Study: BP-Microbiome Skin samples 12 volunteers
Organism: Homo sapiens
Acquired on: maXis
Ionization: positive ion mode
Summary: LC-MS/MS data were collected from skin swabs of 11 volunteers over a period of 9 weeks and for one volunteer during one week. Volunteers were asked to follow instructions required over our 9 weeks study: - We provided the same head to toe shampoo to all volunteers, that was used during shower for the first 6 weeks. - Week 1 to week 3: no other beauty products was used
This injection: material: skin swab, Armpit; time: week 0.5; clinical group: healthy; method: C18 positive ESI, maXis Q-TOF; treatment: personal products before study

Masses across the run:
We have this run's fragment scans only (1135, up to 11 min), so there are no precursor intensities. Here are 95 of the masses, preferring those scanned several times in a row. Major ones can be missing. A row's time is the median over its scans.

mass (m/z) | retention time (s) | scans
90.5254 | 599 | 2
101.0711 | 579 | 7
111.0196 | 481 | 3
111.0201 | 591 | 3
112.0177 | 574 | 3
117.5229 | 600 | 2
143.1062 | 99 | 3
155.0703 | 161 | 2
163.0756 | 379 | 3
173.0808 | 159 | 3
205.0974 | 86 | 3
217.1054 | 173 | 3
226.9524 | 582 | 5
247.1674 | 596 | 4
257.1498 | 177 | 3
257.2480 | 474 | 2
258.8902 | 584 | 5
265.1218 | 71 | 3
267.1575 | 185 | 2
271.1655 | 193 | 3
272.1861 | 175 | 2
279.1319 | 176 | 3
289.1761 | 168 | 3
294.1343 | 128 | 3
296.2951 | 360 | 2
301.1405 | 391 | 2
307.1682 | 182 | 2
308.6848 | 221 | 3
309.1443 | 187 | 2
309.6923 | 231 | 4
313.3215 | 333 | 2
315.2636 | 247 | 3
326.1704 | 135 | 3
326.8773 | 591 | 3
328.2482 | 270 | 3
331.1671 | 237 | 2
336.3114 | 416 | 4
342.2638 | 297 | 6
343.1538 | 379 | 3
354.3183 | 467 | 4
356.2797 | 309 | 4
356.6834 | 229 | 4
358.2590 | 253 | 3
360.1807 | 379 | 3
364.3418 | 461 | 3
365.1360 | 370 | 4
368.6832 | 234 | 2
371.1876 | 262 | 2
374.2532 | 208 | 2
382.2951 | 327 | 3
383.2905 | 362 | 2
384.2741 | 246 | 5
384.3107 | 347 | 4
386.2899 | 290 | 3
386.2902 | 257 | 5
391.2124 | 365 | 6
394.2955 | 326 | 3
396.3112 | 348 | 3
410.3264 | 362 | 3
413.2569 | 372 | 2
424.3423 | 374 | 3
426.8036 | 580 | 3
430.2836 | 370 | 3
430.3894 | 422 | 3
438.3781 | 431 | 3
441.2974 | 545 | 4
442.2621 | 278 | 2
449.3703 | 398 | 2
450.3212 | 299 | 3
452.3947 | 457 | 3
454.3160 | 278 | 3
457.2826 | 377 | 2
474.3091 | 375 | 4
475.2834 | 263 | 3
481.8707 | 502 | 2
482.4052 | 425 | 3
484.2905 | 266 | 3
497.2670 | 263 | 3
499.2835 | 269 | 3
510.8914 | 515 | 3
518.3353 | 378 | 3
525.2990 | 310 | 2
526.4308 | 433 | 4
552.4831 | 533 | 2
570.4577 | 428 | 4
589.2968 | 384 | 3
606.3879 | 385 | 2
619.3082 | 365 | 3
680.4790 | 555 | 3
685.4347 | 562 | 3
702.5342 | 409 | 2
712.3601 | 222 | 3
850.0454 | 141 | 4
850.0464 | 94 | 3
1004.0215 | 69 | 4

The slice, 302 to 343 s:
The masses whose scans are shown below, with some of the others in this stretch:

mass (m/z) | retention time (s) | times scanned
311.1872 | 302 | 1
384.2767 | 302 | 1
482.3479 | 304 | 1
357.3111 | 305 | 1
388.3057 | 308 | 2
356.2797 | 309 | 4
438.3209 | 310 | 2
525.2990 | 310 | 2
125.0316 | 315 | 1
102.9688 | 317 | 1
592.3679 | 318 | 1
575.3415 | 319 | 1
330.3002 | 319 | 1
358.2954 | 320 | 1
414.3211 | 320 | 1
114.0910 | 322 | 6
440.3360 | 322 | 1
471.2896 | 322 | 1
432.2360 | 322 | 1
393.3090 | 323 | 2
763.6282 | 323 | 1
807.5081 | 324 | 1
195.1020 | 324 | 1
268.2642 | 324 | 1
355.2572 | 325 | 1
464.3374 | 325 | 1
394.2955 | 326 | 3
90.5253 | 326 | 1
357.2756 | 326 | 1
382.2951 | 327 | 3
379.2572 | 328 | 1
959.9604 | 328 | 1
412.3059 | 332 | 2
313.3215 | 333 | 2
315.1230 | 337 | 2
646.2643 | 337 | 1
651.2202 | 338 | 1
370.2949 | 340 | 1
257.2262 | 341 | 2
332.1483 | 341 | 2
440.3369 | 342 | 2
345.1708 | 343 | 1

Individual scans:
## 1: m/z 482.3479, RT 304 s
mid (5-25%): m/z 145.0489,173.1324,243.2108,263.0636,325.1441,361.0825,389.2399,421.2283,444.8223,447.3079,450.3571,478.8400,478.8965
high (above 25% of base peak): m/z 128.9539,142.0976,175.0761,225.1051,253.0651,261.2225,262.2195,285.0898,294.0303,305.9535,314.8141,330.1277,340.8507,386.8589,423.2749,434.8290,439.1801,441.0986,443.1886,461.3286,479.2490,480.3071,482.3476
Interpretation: Mass differences fit H2O + NH3 to 447.3079, C3H9N to 423.2749. By mass alone: 173.1324 C13H17+.

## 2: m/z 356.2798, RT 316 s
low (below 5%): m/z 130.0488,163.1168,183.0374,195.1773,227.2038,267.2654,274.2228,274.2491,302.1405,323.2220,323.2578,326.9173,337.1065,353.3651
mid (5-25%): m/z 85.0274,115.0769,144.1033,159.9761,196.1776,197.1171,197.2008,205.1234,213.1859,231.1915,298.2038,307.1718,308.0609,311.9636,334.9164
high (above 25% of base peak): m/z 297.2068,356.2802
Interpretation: Best ion formula, uncertain: C20H38NO4+.

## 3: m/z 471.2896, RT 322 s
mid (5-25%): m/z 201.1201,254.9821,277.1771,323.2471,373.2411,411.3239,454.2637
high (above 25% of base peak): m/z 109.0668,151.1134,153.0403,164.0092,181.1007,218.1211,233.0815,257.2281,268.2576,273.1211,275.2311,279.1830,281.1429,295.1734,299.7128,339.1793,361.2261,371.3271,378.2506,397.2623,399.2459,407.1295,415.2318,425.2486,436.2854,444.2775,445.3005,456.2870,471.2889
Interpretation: Mass differences fit NH3 to 454.2637, HCN to 444.2775, C2H6O to 425.2486.

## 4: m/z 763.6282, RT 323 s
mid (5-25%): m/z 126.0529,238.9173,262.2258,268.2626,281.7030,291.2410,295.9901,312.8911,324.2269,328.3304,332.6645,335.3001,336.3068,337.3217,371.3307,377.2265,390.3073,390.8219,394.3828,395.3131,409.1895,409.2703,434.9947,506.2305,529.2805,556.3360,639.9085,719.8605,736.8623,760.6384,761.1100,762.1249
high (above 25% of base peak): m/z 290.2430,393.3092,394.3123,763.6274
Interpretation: Best ion formula, uncertain: C42H84N4NaO6+. A better scan would help confirm this.
Peak assignments:
- 126.0529 C4H9NNaO2+
- 268.2626 C17H34NO+
- 328.3304 C19H42N3O+
- 390.3073 C21H41N3NaO2+
- 763.6274 C42H84N4NaO6+ (precursor)

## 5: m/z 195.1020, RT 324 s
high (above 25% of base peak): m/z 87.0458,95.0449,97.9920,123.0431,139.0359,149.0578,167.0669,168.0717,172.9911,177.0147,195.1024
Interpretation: Best ion formula, uncertain: C11H15O3+. Some main peaks are unassigned, so the spectrum may be mixed.

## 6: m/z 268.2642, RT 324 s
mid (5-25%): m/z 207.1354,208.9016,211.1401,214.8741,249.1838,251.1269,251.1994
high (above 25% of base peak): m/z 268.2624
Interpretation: Best ion formula, uncertain: C17H34NO+. A better scan would help confirm this.

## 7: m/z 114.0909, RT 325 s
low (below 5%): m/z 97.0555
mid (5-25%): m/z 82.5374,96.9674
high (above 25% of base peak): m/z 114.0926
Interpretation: Best ion formula, uncertain: C6H12NO+. A better scan would help confirm this.

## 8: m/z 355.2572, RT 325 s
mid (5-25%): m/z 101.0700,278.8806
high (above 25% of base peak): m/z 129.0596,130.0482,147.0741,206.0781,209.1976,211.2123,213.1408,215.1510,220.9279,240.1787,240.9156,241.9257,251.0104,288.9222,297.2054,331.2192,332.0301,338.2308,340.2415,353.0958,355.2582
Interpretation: Composition C19H35N2O4+; not identified further. A better scan would help confirm this. Some main peaks are unassigned, so the spectrum may be mixed.

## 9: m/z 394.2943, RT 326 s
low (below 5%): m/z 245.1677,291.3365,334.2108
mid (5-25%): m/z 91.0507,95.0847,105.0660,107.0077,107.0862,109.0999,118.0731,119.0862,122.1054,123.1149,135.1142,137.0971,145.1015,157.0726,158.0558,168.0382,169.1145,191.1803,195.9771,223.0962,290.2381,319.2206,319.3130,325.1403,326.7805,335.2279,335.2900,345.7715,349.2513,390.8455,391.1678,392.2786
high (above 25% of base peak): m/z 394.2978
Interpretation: Best ion formula, uncertain: C23H40NO4+.

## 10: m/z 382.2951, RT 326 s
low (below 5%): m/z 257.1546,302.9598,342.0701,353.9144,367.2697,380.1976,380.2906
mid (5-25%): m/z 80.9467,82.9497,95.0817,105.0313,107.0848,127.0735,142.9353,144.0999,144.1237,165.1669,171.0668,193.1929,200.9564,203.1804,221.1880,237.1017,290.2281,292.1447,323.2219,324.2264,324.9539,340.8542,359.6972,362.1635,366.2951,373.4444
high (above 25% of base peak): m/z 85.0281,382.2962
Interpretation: Best ion formula, uncertain: C22H40NO4+.

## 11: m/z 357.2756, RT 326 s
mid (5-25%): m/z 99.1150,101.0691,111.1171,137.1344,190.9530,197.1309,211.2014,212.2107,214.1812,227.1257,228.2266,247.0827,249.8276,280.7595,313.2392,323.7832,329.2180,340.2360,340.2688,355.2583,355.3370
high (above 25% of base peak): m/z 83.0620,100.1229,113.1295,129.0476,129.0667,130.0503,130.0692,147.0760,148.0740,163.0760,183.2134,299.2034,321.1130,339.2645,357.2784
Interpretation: Likely Gln-C14:0, CCCCCCCCCCCCCC(=O)NC(CCC(N)=O)C(=O)O or a close isomer (C19H36N2O4, [M+H]+).

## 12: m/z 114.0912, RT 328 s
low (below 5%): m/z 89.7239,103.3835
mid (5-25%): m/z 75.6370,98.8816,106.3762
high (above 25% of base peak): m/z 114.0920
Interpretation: Composition C6H12NO+; not identified further. A better scan would help confirm this.

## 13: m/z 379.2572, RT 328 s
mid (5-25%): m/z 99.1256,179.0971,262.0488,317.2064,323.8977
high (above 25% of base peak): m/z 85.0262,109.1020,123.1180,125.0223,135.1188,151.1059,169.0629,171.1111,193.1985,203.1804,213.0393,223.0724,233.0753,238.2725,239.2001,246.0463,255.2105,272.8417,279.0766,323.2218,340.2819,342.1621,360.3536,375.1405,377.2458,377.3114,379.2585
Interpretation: Comes out with scan 11, and together they fit one molecule, C19H36N2O4, as [M+H]+ there and [M+Na]+ here. The ion is then C19H36N2NaO4+.

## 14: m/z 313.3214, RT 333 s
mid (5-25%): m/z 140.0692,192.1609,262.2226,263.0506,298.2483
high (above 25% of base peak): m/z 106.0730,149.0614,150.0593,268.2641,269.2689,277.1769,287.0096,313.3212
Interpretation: Best ion formula, uncertain: C19H41N2O+. A better scan would help confirm this. Some main peaks are unassigned, so the spectrum may be mixed.

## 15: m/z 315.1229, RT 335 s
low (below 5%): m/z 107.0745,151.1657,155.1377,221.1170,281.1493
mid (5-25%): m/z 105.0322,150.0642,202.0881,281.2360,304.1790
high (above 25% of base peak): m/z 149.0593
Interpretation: [M+H]+ of C18H18O5, probably Diethylene glycol dibenzoate, O=C(OCCOCCOC(=O)c1ccccc1)c1ccccc1. A better scan would help confirm this.
Structure candidates for C18H18O5 [M+H]+, most likely first:
- 0.87 Diethylene glycol dibenzoate, O=C(OCCOCCOC(=O)c1ccccc1)c1ccccc1
- 0.13 something else
Peak assignments:
- 105.0322 C7H5O+ benzoyl
- 149.0593 C9H9O2+

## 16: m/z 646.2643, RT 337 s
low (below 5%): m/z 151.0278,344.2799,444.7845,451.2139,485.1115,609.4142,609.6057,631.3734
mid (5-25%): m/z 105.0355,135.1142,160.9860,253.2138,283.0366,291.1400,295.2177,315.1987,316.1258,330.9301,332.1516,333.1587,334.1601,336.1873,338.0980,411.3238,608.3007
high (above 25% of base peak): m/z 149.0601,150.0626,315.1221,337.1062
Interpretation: Comes out with scan 15, and together they fit one molecule, C18H18O5, as [M+H]+ there and [2M+NH4]+ here. [2M+NH4]+ of C18H18O5, probably Diethylene glycol dibenzoate, O=C(OCCOCCOC(=O)c1ccccc1)c1ccccc1. This ion alone may not settle the call.
Peak assignments:
- 149.0601 C9H9O2+
- 253.2138 C16H29O2+
- 291.1400 C20H19O2+
- 315.1221 C18H19O5+
- 332.1516 C18H22NO5+
- 337.1062 C20H17O5+

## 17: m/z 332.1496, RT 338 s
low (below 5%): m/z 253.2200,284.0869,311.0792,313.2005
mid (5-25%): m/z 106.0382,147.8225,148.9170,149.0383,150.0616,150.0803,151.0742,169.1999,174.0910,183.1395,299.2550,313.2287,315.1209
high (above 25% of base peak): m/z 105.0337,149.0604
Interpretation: [M+NH4]+ of C18H18O5, probably Diethylene glycol dibenzoate, O=C(OCCOCCOC(=O)c1ccccc1)c1ccccc1. A better scan would help confirm this.
Structure candidates for C18H18O5 [M+NH4]+, most likely first:
- 0.73 Diethylene glycol dibenzoate, O=C(OCCOCCOC(=O)c1ccccc1)c1ccccc1
- 0.27 something else
Peak assignments:
- 105.0337 C7H5O+ benzoyl
- 149.0604 C9H9O2+
- 151.0742 C9H11O2+
- 174.0910 C11H12NO+
- 315.1209 C18H19O5+ (loss of NH3)

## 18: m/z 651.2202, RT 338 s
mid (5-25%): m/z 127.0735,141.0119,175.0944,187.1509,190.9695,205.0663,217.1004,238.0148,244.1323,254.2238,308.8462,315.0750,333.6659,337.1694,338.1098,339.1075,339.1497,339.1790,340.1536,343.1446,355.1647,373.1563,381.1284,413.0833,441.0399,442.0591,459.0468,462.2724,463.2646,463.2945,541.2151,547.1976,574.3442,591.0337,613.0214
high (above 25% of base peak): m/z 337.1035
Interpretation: Comes out with scan 15, and the two masses fit one molecule, C18H18O5, as [M+H]+ there and [2M+Na]+ here. The ion is then C36H36NaO10+.
Peak assignments:
- 127.0735 C5H12NaO2+
- 315.0750 C22H12NaO+
- 355.1647 C23H24NaO2+
- 381.1284 C20H22NaO6+

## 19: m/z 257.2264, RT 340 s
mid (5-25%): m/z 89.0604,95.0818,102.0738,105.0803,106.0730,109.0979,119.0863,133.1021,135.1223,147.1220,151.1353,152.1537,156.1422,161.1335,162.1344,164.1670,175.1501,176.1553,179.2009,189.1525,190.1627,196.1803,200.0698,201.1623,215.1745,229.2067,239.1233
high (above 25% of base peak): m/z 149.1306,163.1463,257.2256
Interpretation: Best ion formula, uncertain: C19H29+. Some main peaks are unassigned, so the spectrum may be mixed.

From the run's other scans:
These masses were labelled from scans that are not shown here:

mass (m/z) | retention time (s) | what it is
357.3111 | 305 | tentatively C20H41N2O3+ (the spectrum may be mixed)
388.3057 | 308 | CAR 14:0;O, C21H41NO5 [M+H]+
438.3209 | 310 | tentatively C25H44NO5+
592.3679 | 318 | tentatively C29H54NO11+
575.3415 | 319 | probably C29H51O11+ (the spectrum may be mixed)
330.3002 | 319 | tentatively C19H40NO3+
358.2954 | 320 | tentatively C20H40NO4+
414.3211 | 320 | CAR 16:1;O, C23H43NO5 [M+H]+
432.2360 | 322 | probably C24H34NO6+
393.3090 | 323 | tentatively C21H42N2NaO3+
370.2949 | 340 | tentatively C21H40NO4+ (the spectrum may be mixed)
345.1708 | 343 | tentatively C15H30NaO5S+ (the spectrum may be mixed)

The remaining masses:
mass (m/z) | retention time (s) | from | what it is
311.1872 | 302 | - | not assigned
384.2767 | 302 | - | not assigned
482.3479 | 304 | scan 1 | not assigned
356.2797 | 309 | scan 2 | tentatively C20H38NO4+
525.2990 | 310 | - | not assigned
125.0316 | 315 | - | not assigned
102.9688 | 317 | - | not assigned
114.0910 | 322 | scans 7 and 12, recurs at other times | tentatively C6H12NO+ (perhaps background, or a peak's tail)
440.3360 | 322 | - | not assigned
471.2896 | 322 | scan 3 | not assigned
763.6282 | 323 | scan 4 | tentatively C42H84N4NaO6+
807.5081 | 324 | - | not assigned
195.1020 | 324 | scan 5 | tentatively C11H15O3+ (the spectrum may be mixed)
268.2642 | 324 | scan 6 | tentatively C17H34NO+
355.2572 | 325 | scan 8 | probably C19H35N2O4+ (the spectrum may be mixed)
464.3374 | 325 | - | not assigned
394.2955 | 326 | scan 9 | tentatively C23H40NO4+
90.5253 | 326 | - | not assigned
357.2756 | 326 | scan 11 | likely Gln-C14:0 or an isomer, C19H36N2O4 [M+H]+
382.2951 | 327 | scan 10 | tentatively C22H40NO4+
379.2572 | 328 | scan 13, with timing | probably [M+Na]+ of the molecule that gives 357.2756 (likely Gln-C14:0 or an isomer)
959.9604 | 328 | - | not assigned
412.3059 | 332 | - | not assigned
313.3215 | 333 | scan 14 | tentatively C19H41N2O+ (the spectrum may be mixed)
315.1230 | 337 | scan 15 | likely Diethylene glycol dibenzoate, C18H18O5 [M+H]+, usually a lab contaminant
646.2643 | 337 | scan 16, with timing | probably [2M+NH4]+ of the molecule that gives 315.1230 (likely Diethylene glycol dibenzoate), usually a lab contaminant
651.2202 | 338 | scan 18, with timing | probably [2M+Na]+ of the molecule that gives 315.1230 (likely Diethylene glycol dibenzoate), usually a lab contaminant
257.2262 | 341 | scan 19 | tentatively C19H29+ (the spectrum may be mixed)
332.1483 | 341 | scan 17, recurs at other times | likely Diethylene glycol dibenzoate, C18H18O5 [M+NH4]+, usually a lab contaminant (perhaps background, or a peak's tail)
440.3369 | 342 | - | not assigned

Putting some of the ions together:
- At 326 s, 2 masses probably come from one molecule, likely Gln-C14:0 or an isomer (C19H36N2O4): 357.2756 [M+H]+ and 379.2572 [M+Na]+.
- At 337 s, 3 masses probably come from one molecule, likely Diethylene glycol dibenzoate (C18H18O5), usually a lab contaminant: 315.1230 [M+H]+, 651.2202 [2M+Na]+ and 646.2643 [2M+NH4]+.